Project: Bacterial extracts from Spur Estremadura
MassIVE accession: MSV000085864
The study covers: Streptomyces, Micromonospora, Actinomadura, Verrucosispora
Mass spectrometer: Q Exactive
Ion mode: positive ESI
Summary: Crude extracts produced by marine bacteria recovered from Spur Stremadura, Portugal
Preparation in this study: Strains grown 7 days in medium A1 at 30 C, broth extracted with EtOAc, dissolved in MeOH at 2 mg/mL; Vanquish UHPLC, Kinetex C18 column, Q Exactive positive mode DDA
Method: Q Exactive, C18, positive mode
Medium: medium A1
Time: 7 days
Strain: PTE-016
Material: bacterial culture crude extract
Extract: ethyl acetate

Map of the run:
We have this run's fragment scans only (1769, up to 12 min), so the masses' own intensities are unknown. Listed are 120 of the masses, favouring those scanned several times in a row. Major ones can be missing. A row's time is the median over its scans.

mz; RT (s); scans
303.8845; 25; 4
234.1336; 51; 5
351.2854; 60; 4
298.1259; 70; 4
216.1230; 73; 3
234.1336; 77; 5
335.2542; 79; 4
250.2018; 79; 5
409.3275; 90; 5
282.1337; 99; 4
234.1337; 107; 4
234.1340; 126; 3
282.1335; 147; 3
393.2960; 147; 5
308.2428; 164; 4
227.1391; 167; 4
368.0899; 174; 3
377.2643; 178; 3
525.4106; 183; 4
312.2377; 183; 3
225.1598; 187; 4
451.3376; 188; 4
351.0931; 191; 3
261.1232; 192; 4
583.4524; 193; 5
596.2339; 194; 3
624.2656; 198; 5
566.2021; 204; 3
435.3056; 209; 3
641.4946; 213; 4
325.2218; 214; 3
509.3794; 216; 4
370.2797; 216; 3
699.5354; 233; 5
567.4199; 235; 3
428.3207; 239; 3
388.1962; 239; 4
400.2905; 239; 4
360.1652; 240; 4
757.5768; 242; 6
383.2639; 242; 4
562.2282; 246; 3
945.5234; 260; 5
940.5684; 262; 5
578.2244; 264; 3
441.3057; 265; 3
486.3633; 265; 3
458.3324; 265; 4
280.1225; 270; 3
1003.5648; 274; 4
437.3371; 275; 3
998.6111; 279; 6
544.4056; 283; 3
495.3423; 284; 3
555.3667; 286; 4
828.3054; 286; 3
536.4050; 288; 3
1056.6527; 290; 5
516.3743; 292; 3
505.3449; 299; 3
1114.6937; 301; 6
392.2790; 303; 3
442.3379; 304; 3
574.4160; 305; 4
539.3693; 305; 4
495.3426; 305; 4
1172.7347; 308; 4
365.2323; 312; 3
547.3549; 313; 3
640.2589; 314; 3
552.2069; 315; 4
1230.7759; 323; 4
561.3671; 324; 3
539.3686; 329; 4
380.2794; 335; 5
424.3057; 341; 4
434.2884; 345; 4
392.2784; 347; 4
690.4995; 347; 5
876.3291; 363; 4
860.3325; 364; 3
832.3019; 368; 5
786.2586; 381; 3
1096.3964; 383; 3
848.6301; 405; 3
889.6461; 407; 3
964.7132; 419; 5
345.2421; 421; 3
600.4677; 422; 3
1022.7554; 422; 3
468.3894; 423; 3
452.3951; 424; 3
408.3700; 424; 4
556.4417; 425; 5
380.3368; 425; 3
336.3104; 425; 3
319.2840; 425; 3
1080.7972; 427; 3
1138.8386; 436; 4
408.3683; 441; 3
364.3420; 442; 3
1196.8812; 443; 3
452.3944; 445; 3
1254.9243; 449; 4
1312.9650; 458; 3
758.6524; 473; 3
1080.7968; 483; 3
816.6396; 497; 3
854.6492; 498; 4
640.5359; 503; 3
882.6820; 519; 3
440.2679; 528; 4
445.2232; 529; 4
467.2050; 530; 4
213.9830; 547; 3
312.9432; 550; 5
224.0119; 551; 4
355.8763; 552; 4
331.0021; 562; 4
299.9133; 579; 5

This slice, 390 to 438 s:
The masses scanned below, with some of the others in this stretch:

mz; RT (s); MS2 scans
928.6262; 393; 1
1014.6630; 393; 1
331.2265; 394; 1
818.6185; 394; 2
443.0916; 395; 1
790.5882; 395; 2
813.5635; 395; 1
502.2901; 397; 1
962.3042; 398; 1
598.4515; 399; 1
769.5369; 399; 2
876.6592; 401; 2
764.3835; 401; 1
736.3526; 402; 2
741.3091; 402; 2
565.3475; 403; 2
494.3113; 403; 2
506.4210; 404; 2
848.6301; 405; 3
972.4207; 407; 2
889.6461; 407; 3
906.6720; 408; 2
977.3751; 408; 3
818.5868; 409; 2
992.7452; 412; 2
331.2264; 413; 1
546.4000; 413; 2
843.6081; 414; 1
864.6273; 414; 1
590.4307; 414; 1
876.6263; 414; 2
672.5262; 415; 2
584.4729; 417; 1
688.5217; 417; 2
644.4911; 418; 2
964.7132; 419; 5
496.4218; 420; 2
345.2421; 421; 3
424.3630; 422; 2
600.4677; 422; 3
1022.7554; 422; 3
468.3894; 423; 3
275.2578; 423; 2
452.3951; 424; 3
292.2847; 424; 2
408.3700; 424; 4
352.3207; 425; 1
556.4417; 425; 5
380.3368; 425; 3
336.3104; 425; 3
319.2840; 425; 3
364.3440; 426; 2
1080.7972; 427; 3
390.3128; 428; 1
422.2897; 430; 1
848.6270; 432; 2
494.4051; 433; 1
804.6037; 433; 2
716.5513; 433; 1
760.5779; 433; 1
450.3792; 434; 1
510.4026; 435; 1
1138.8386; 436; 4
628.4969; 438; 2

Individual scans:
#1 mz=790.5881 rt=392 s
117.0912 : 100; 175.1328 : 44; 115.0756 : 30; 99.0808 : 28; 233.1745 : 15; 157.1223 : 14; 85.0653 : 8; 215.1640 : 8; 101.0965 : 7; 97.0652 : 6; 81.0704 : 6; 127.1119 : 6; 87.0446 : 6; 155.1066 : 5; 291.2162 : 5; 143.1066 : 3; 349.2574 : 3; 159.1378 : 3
[M+NH4]+ of C39H80O14, probably CC(O)COC(C)COC(C)COC(C)COC(C)COC(C)COC(C)COC(C)COC(C)COC(C)COC(C)COC(C)COC(C)CO. Class: Organooxygen compounds.
Annotated peaks: 81.0704 C6H9+; 85.0653 C5H9O+; 87.0446 C4H7O2+; 97.0652 C6H9O+; 99.0808 C6H11O+; 101.0965 C6H13O+; 115.0756 C6H11O2+; 117.0912 C6H13O2+; 127.1119 C8H15O+; 155.1066 C9H15O2+; 157.1223 C9H17O2+; 175.1328 C9H19O3+; 215.1640 C12H23O3+; 233.1745 C12H25O4+; 291.2162 C15H31O5+
Chance of each structure for C39H80O14 [M+NH4]+: CC(O)COC(C)COC(C)COC(C)COC(C)COC(C)COC(C)COC(C)COC(C)COC(C)COC(C)COC(C)COC(C)CO: 0.75; not listed: 0.25

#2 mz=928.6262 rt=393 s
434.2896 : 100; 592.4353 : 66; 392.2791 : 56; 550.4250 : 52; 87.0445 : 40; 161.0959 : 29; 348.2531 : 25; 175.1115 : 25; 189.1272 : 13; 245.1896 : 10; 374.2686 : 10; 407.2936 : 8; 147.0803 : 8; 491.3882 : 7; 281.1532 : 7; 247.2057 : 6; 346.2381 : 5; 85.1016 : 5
Low-mass fragments fit 87.0445 C4H7O2+, 85.1016 C6H13+.

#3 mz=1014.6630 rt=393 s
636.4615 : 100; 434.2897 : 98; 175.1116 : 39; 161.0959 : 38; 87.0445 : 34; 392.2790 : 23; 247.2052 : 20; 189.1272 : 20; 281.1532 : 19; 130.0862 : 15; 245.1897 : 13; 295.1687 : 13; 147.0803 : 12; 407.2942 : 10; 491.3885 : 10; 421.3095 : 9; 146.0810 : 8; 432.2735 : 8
Low-mass fragments fit 146.0810 C6H12NO3+, 130.0862 C6H12NO2+, 87.0445 C4H7O2+.

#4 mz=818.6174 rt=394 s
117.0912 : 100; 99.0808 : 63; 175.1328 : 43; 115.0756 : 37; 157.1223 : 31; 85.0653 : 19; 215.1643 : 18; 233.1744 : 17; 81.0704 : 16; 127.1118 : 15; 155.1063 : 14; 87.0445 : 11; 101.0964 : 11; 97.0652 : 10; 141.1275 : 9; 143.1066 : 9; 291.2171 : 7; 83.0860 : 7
Tentative composition C41H88NO14+.
Annotated peaks: 81.0704 C6H9+; 83.0860 C6H11+; 85.0653 C5H9O+; 87.0445 C4H7O2+; 97.0652 C6H9O+; 99.0808 C6H11O+; 101.0964 C6H13O+; 115.0756 C6H11O2+; 117.0912 C6H13O2+; 127.1118 C8H15O+; 141.1275 C9H17O+; 143.1066 C8H15O2+; 155.1063 C9H15O2+; 157.1223 C9H17O2+; 175.1328 C9H19O3+; 215.1643 C12H23O3+; 233.1744 C12H25O4+; 291.2171 C15H31O5+

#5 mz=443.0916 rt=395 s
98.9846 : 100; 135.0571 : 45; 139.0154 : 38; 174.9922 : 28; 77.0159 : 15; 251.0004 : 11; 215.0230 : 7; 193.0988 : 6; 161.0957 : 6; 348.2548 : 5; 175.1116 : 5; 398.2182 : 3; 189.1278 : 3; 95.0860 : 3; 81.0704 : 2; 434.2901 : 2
Candidate ion formulas, none certain: C23H21Cl2N2O3+, score 0.08. Low-mass fragments fit 161.0957 C11H13O+.

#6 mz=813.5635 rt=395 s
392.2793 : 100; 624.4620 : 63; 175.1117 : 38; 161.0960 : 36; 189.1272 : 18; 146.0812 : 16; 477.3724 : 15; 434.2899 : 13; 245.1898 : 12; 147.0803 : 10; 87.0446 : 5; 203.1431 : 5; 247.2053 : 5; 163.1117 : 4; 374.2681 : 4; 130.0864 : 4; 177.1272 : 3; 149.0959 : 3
Low-mass fragments fit 146.0812 C6H12NO3+, 87.0446 C4H7O2+.

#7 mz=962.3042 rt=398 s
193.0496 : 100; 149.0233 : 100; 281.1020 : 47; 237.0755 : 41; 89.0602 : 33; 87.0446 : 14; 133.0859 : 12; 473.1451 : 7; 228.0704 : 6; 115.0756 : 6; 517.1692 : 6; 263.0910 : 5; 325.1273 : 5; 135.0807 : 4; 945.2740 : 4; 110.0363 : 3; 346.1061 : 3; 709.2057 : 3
Low-mass fragments fit 133.0859 C6H13O3+, 115.0756 C6H11O2+, 89.0602 C4H9O2+, 87.0446 C4H7O2+. Commonly read as 89.0602 (polyethylene glycol unit), though other structures fit.

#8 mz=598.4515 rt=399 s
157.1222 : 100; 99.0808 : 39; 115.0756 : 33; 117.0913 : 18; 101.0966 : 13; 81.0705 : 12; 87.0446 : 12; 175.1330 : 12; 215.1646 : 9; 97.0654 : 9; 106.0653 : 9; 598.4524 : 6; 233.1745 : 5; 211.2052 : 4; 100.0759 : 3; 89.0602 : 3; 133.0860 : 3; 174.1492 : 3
Ion C30H64NO10+, likely [M+NH4]+ of C30H60O10; structure open.
Annotated peaks: 81.0705 C6H9+; 87.0446 C4H7O2+; 97.0654 C6H9O+; 99.0808 C6H11O+; 101.0966 C6H13O+; 115.0756 C6H11O2+; 117.0913 C6H13O2+; 157.1222 C9H17O2+; 175.1330 C9H19O3+; 211.2052 C14H27O+; 215.1646 C12H23O3+; 233.1745 C12H25O4+; 598.4524 C30H64NO10+ (precursor)
Chance of each structure for C30H60O10 [M+NH4]+: C=CCOCC(C)OCC(C)OCC(C)OCC(C)OCC(C)OCC(C)OCC(C)OCC(C)OCC(C)O (in silico): 0.16; C=CCOC(C)COC(C)COC(C)COC(C)COC(C)COC(C)COC(C)COC(C)COC(C)CO (in silico): 0.04; 1,5,9,13,17,21,25,29,33,37-decaoxacyclotetracontane, C1COCCCOCCCOCCCOCCCOCCCOCCCOCCCOCCCOCCCOC1: 0.03; not listed: 0.77

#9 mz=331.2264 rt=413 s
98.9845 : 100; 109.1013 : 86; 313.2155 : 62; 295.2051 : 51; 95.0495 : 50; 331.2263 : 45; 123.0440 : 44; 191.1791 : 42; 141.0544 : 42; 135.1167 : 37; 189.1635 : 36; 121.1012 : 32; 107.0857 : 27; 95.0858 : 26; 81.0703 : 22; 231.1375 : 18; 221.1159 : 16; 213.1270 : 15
Ion C21H31O3+, likely [M+H]+ of C21H30O3; structure open. Class: Prenol lipids.
Annotated peaks: 81.0703 C6H9+; 95.0495 C6H7O+; 95.0858 C7H11+; 107.0857 C8H11+; 109.1013 C8H13+; 121.1012 C9H13+; 123.0440 C7H7O2+; 135.1167 C10H15+ (C11H16O3 lost); 141.0544 C7H9O3+ (C14H22 lost); 189.1635 C14H21+ (C7H10O3 lost); 191.1791 C14H23+ (C7H8O3 lost); 213.1270 C15H17O+ (C6H14O2 lost); 231.1375 C15H19O2+ (C6H12O lost); 295.2051 C21H27O+ (2 H2O lost); 313.2155 C21H29O2+ (H2O lost); 331.2263 C21H31O3+ (precursor)

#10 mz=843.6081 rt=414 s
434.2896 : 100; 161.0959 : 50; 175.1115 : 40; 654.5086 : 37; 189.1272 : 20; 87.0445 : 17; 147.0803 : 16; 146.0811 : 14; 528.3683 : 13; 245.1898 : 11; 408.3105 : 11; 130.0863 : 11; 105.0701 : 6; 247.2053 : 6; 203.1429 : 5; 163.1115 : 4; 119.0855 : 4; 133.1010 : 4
Low-mass fragments fit 146.0811 C6H12NO3+, 130.0863 C6H12NO2+, 105.0701 C8H9+, 87.0445 C4H7O2+.

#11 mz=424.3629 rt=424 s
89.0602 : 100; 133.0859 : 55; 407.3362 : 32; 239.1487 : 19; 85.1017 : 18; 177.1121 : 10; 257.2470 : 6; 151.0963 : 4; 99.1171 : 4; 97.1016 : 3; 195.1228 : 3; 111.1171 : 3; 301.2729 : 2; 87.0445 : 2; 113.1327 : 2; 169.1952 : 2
Tentatively Laureth-5, CCCCCCCCCCCCOCCOCCOCCOCCOCCO or a related isomer (C22H46O6, [M+NH4]+). Class: Organooxygen compounds.
Annotated peaks: 85.1017 C6H13+; 151.0963 C6H15O4+; 239.1487 C10H23O6+ (C12H27N lost); 407.3362 C22H47O6+ (NH3 lost)

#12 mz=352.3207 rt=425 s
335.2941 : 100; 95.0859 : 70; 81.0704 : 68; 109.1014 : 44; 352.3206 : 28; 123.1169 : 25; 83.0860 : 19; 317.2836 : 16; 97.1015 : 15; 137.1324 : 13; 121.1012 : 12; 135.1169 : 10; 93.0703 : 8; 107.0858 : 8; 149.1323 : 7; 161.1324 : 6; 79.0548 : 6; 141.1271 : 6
Tentatively the lipid FA 22:3 (C22H38O2, [M+NH4]+).
Annotated peaks: 79.0548 C6H7+; 81.0704 C6H9+; 83.0860 C6H11+; 93.0703 C7H9+; 95.0859 C7H11+; 97.1015 C7H13+; 107.0858 C8H11+; 109.1014 C8H13+; 121.1012 C9H13+; 123.1169 C9H15+; 135.1169 C10H15+; 137.1324 C10H17+; 141.1271 C9H17O+; 149.1323 C11H17+; 161.1324 C12H17+; 317.2836 C22H37O+ (H2O + NH3 lost); 335.2941 C22H39O2+ (NH3 lost); 352.3206 C22H42NO2+ (precursor)

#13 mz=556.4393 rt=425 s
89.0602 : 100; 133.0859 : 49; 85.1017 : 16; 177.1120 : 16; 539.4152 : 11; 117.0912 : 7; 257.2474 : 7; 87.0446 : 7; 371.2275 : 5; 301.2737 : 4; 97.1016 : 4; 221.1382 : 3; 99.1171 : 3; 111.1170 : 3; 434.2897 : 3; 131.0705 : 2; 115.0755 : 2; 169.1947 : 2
Tentatively Octaethylene glycol monododecyl ether, CCCCCCCCCCCCOCCOCCOCCOCCOCCOCCOCCOCCO or a related isomer (C28H58O9, [M+NH4]+). Class: Organooxygen compounds.
Annotated peaks: 85.1017 C6H13+; 87.0446 C4H7O2+; 89.0602 C4H9O2+; 117.0912 C6H13O2+; 133.0859 C6H13O3+; 177.1120 C8H17O4+; 257.2474 C16H33O2+; 371.2275 C16H35O9+ (C12H27N lost); 539.4152 C28H59O9+ (NH3 lost)

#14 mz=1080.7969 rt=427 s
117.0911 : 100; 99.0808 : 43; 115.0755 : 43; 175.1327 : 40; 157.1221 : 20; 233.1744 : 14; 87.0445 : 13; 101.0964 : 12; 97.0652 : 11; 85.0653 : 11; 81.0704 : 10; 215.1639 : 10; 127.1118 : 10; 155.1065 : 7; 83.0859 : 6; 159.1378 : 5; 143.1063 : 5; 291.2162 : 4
[M+NH4]+ of C54H110O19; best candidate, uncertain: CC(O)COC(C)COC(C)COC(C)COC(C)COC(C)COC(C)COC(C)COC(C)COC(C)COC(C)COC(C)COC(C)COC(C)COC(C)COC(C)COC(C)COC(C)CO.
Annotated peaks: 81.0704 C6H9+; 83.0859 C6H11+; 85.0653 C5H9O+; 87.0445 C4H7O2+; 97.0652 C6H9O+; 99.0808 C6H11O+; 101.0964 C6H13O+; 115.0755 C6H11O2+; 117.0911 C6H13O2+; 127.1118 C8H15O+; 143.1063 C8H15O2+; 155.1065 C9H15O2+; 157.1221 C9H17O2+; 159.1378 C9H19O2+; 175.1327 C9H19O3+; 215.1639 C12H23O3+; 233.1744 C12H25O4+; 291.2162 C15H31O5+
Chance of each structure for C54H110O19 [M+NH4]+: CC(O)COC(C)COC(C)COC(C)COC(C)COC(C)COC(C)COC(C)COC(C)COC(C)COC(C)COC(C)COC(C)COC(C)COC(C)COC(C)COC(C)COC(C)CO: 0.63; not listed: 0.37

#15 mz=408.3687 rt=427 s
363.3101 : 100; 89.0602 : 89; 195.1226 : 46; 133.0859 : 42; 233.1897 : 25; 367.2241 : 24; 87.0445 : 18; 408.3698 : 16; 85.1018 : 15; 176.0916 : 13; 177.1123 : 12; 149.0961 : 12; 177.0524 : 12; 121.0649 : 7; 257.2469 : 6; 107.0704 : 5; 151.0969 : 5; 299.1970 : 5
Ion C22H50NO5+, likely [M+NH4]+ of C22H46O5; structure open.
Annotated peaks: 85.1018 C6H13+; 87.0445 C4H7O2+; 107.0704 C4H11O3+; 121.0649 C8H9O+; 149.0961 C10H13O+; 151.0969 C6H15O4+; 195.1226 C8H19O5+; 363.3101 C20H43O5+ (C2H7N lost); 408.3698 C22H50NO5+ (precursor)
Chance of each structure for C22H46O5 [M+NH4]+: 2-[2-[2-(2-tetradecoxyethoxy)ethoxy]ethoxy]ethanol, CCCCCCCCCCCCCCOCCOCCOCCOCCO: 0.52; not listed: 0.48

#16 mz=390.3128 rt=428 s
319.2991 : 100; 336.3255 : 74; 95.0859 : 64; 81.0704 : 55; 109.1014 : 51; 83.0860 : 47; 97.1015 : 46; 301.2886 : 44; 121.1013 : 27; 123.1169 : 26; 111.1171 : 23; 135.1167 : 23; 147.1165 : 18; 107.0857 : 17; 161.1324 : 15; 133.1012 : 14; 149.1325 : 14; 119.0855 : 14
Low-mass fragments fit 161.1324 C12H17+, 149.1325 C11H17+, 147.1165 C11H15+, 135.1167 C10H15+, 133.1012 C10H13+, 123.1169 C9H15+, 121.1013 C9H13+, 119.0855 C9H11+, 111.1171 C8H15+, 109.1014 C8H13+, 107.0857 C8H11+, 97.1015 C7H13+, 95.0859 C7H11+, 83.0860 C6H11+, 81.0704 C6H9+.

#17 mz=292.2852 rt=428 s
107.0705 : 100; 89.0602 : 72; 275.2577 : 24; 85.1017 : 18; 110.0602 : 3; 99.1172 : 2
Tentatively 2-(2-dodecoxyethoxy)ethanol, CCCCCCCCCCCCOCCOCCO or a related isomer (C16H34O3, [M+NH4]+). Class: Organooxygen compounds.
Annotated peaks: 85.1017 C6H13+; 107.0705 C4H11O3+ (C12H27N lost); 275.2577 C16H35O3+ (NH3 lost)

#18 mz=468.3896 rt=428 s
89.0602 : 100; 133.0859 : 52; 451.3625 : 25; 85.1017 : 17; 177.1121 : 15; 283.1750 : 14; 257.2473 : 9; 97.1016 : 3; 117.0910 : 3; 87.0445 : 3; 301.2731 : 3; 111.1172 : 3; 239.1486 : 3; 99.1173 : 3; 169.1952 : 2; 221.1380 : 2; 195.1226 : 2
Ion C24H54NO7+, likely [M+NH4]+ of C24H50O7; structure open.
Annotated peaks: 85.1017 C6H13+; 257.2473 C16H33O2+; 283.1750 C12H27O7+ (C12H27N lost); 451.3625 C24H51O7+ (NH3 lost)
Chance of each structure for C24H50O7 [M+NH4]+: Hexaethylene glycol monododecyl ether, CCCCCCCCCCCCOCCOCCOCCOCCOCCOCCO: 0.38; CCCCCCCCCCC(C)OCCOCCOCCOCCOCCOCCO (in silico): 0.05; not listed: 0.57

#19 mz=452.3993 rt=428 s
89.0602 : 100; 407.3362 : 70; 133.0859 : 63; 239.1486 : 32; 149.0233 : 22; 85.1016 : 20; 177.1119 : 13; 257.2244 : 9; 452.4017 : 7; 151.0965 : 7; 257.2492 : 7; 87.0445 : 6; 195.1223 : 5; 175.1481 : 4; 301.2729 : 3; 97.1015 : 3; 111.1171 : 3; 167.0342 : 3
Low-mass fragments fit 151.0965 C6H15O4+, 133.0859 C6H13O3+, 89.0602 C4H9O2+, 87.0445 C4H7O2+, 85.1016 C6H13+. Commonly read as 133.0859 (polyethylene glycol unit), 89.0602 (polyethylene glycol unit), though other structures fit.

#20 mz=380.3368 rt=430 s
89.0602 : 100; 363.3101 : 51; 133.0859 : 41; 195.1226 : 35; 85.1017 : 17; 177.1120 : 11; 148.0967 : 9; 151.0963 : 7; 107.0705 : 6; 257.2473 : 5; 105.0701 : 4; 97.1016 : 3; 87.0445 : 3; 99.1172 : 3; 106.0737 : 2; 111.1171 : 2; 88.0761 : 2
[M+NH4]+ of C20H42O5; probably 3,6,9,12-Tetraoxatetracosan-1-ol, CCCCCCCCCCCCOCCOCCOCCOCCO or a near isomer. Class: Organooxygen compounds.
Annotated peaks: 85.1017 C6H13+; 107.0705 C4H11O3+; 151.0963 C6H15O4+; 195.1226 C8H19O5+ (C12H27N lost); 363.3101 C20H43O5+ (NH3 lost)

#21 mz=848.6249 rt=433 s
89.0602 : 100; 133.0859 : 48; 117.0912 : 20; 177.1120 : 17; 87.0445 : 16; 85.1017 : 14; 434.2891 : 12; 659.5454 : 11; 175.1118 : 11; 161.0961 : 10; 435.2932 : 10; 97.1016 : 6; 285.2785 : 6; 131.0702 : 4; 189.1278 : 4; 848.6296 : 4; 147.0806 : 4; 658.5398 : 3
Low-mass fragments fit 133.0859 C6H13O3+, 117.0912 C6H13O2+, 97.1016 C7H13+, 89.0602 C4H9O2+, 87.0445 C4H7O2+, 85.1017 C6H13+. Commonly read as 133.0859 (polyethylene glycol unit), 89.0602 (polyethylene glycol unit), though other structures fit.

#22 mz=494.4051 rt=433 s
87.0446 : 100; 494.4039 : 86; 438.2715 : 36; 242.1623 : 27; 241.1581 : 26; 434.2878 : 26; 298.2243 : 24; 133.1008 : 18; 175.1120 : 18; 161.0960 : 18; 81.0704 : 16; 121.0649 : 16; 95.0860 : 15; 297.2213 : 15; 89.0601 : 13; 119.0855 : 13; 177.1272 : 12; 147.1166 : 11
Ion C26H56NO7+, likely [M+NH4]+ of C26H52O7; structure open. This scan alone may not settle the call.
Annotated peaks: 81.0704 C6H9+; 87.0446 C4H7O2+; 95.0860 C7H11+; 119.0855 C9H11+; 121.0649 C8H9O+; 133.1008 C10H13+; 147.1166 C11H15+; 161.0960 C11H13O+; 175.1120 C12H15O+; 177.1272 C12H17O+; 241.1581 C17H21O+; 494.4039 C26H56NO7+ (precursor)

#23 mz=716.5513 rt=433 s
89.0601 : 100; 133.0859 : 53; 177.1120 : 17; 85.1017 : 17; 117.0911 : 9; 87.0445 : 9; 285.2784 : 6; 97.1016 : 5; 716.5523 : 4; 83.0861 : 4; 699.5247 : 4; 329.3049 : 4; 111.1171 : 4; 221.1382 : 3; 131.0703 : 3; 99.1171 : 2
Tentatively CCCCCCCCCCCCCCOCCOCCOCCOCCOCCOCCOCCOCCOCCOCCOCCO or a related isomer (C36H74O12, [M+NH4]+). Class: Organooxygen compounds.
Annotated peaks: 83.0861 C6H11+; 85.1017 C6H13+; 87.0445 C4H7O2+; 89.0601 C4H9O2+; 97.1016 C7H13+; 117.0911 C6H13O2+; 133.0859 C6H13O3+; 177.1120 C8H17O4+; 285.2784 C18H37O2+; 716.5523 C36H78NO12+ (precursor)

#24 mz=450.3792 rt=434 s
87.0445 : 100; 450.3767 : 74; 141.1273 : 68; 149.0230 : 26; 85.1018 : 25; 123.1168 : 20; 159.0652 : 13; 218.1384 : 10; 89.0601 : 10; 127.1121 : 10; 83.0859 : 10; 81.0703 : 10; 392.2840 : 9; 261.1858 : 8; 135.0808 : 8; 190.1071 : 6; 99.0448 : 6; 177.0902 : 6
Tentative composition C24H52NO6+. Another ion of the same compound would help confirm this.
Annotated peaks: 81.0703 C6H9+; 83.0859 C6H11+; 85.1018 C6H13+; 87.0445 C4H7O2+; 99.0448 C5H7O2+; 123.1168 C9H15+; 127.1121 C8H15O+; 135.0808 C9H11O+; 141.1273 C9H17O+; 159.0652 C7H11O4+; 177.0902 C11H13O2+; 190.1071 C8H16NO4+; 218.1384 C10H20NO4+; 450.3767 C24H52NO6+ (precursor)

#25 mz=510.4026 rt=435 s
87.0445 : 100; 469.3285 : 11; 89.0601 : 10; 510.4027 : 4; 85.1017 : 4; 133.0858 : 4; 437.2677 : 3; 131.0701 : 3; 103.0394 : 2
Tentatively CCCCCCCCCCCCOCCOCCOCCOCCOCCOCCOC(C)=O or a related isomer (C26H52O8, [M+NH4]+).
Annotated peaks: 87.0445 C4H7O2+; 89.0601 C4H9O2+; 510.4027 C26H56NO8+ (precursor)

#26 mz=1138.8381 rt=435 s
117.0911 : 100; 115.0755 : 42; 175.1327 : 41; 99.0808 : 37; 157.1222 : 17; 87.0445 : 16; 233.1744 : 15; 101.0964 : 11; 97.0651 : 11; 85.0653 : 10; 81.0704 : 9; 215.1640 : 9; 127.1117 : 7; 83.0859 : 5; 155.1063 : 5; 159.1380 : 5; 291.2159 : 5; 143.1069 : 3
[M+NH4]+ of C57H116O20; best candidate, uncertain: CC(O)COC(C)COC(C)COC(C)COC(C)COC(C)COC(C)COC(C)COC(C)COC(C)COC(C)COC(C)COC(C)COC(C)COC(C)COC(C)COC(C)COC(C)COC(C)CO.
Annotated peaks: 81.0704 C6H9+; 83.0859 C6H11+; 85.0653 C5H9O+; 87.0445 C4H7O2+; 97.0651 C6H9O+; 99.0808 C6H11O+; 101.0964 C6H13O+; 115.0755 C6H11O2+; 117.0911 C6H13O2+; 127.1117 C8H15O+; 155.1063 C9H15O2+; 157.1222 C9H17O2+; 159.1380 C9H19O2+; 175.1327 C9H19O3+; 215.1640 C12H23O3+; 233.1744 C12H25O4+; 291.2159 C15H31O5+
Chance of each structure for C57H116O20 [M+NH4]+: CC(O)COC(C)COC(C)COC(C)COC(C)COC(C)COC(C)COC(C)COC(C)COC(C)COC(C)COC(C)COC(C)COC(C)COC(C)COC(C)COC(C)COC(C)COC(C)CO: 0.60; not listed: 0.40

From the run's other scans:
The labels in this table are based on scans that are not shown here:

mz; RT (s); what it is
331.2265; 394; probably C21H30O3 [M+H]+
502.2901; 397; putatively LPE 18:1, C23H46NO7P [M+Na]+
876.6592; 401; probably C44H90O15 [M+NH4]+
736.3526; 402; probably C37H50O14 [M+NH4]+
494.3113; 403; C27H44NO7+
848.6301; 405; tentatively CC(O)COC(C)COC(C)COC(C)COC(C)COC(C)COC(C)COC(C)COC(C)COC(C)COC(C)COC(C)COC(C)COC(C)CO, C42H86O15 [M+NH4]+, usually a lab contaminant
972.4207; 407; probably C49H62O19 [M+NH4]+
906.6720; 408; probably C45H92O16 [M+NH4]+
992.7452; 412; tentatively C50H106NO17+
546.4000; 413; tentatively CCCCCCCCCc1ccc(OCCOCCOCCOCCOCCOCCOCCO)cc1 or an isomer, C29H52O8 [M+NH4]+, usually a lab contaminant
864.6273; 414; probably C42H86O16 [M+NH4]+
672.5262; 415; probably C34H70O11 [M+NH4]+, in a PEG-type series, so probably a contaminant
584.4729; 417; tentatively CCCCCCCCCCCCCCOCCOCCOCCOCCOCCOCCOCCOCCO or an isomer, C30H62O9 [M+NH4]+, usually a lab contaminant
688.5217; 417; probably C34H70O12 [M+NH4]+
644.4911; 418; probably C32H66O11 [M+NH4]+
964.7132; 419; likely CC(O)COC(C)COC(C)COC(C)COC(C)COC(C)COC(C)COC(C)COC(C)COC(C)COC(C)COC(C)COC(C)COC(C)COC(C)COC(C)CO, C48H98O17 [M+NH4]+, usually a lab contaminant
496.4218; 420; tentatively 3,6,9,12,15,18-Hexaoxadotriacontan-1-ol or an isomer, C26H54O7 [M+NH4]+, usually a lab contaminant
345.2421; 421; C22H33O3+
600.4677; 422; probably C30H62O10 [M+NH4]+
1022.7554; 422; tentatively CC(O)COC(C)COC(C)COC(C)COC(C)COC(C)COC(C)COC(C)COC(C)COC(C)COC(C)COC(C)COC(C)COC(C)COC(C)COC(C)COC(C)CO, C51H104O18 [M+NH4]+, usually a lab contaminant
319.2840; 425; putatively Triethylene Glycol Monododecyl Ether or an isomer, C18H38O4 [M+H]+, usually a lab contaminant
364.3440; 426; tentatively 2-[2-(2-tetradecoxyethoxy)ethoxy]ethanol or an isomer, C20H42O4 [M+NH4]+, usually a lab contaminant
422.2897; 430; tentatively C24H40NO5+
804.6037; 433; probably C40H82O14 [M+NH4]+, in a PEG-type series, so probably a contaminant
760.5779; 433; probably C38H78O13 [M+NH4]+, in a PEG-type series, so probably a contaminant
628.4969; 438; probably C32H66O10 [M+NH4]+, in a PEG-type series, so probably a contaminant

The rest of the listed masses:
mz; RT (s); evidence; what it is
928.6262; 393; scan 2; unassigned
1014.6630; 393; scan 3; unassigned
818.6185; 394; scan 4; tentatively C41H88NO14+
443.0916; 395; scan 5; unassigned
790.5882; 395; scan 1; likely CC(O)COC(C)COC(C)COC(C)COC(C)COC(C)COC(C)COC(C)COC(C)COC(C)COC(C)COC(C)COC(C)CO, C39H80O14 [M+NH4]+, usually a lab contaminant
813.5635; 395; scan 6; unassigned
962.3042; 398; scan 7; unassigned
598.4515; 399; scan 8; probably C30H60O10 [M+NH4]+
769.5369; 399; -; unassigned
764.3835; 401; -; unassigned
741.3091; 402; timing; probably [M+Na]+ of the molecule that gives 736.3526 (C37H50O14)
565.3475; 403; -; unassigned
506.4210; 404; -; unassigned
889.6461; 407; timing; probably [M+H]+ of the molecule that gives 906.6720 (C45H92O16)
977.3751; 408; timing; probably [M+Na]+ of the molecule that gives 972.4207 (C49H62O19)
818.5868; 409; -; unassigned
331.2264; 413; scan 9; probably C21H30O3 [M+H]+
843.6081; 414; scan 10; unassigned
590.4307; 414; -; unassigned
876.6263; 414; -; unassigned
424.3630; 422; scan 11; tentatively Laureth-5 or an isomer, C22H46O6 [M+NH4]+, usually a lab contaminant
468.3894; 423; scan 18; probably C24H50O7 [M+NH4]+, in a PEG-type series, so probably a contaminant
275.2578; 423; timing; probably [M+H]+ of the molecule that gives 292.2847 (tentatively 2-(2-dodecoxyethoxy)ethanol or an isomer), usually a lab contaminant
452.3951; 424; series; likely a PEG-type polymer or detergent, one of a series 44.026 Da apart in neutral mass
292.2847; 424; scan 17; tentatively 2-(2-dodecoxyethoxy)ethanol or an isomer, C16H34O3 [M+NH4]+, usually a lab contaminant
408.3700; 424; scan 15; probably C22H46O5 [M+NH4]+, in a PEG-type series, so probably a contaminant
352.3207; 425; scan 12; tentatively FA 22:3, C22H38O2 [M+NH4]+
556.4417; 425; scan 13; tentatively Octaethylene glycol monododecyl ether or an isomer, C28H58O9 [M+NH4]+, usually a lab contaminant
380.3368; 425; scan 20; likely 3,6,9,12-Tetraoxatetracosan-1-ol or an isomer, C20H42O5 [M+NH4]+, usually a lab contaminant
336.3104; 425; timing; probably [M+NH4]+ of the molecule that gives 319.2840 (putatively Triethylene Glycol Monododecyl Ether or an isomer), usually a lab contaminant
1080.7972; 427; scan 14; tentatively CC(O)COC(C)COC(C)COC(C)COC(C)COC(C)COC(C)COC(C)COC(C)COC(C)COC(C)COC(C)COC(C)COC(C)COC(C)COC(C)COC(C)COC(C)CO, C54H110O19 [M+NH4]+, usually a lab contaminant
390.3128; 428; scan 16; unassigned
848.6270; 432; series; likely a PEG-type polymer or detergent, one of a series 44.026 Da apart in neutral mass
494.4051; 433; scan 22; probably C26H52O7 [M+NH4]+
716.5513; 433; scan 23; tentatively CCCCCCCCCCCCCCOCCOCCOCCOCCOCCOCCOCCOCCOCCOCCOCCO or an isomer, C36H74O12 [M+NH4]+, usually a lab contaminant
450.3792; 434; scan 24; tentatively C24H52NO6+
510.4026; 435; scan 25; tentatively CCCCCCCCCCCCOCCOCCOCCOCCOCCOCCOC(C)=O or an isomer, C26H52O8 [M+NH4]+, usually a lab contaminant
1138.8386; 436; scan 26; tentatively CC(O)COC(C)COC(C)COC(C)COC(C)COC(C)COC(C)COC(C)COC(C)COC(C)COC(C)COC(C)COC(C)COC(C)COC(C)COC(C)COC(C)COC(C)COC(C)CO, C57H116O20 [M+NH4]+, usually a lab contaminant

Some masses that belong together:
- At 402 s, 2 masses probably come from one molecule, C37H50O14: 736.3526 [M+NH4]+ and 741.3091 [M+Na]+.
- At 407 s, 2 masses probably come from one molecule, C49H62O19: 972.4207 [M+NH4]+ and 977.3751 [M+Na]+.
- At 408 s, 2 masses probably come from one molecule, C45H92O16: 906.6720 [M+NH4]+ and 889.6461 [M+H]+.
- At 424 s, 2 masses probably come from one molecule, tentatively 2-(2-dodecoxyethoxy)ethanol or an isomer (C16H34O3), usually a lab contaminant: 292.2847 [M+NH4]+ and 275.2578 [M+H]+.
- At 425 s, 2 masses probably come from one molecule, putatively Triethylene Glycol Monododecyl Ether or an isomer (C18H38O4), usually a lab contaminant: 319.2840 [M+H]+ and 336.3104 [M+NH4]+.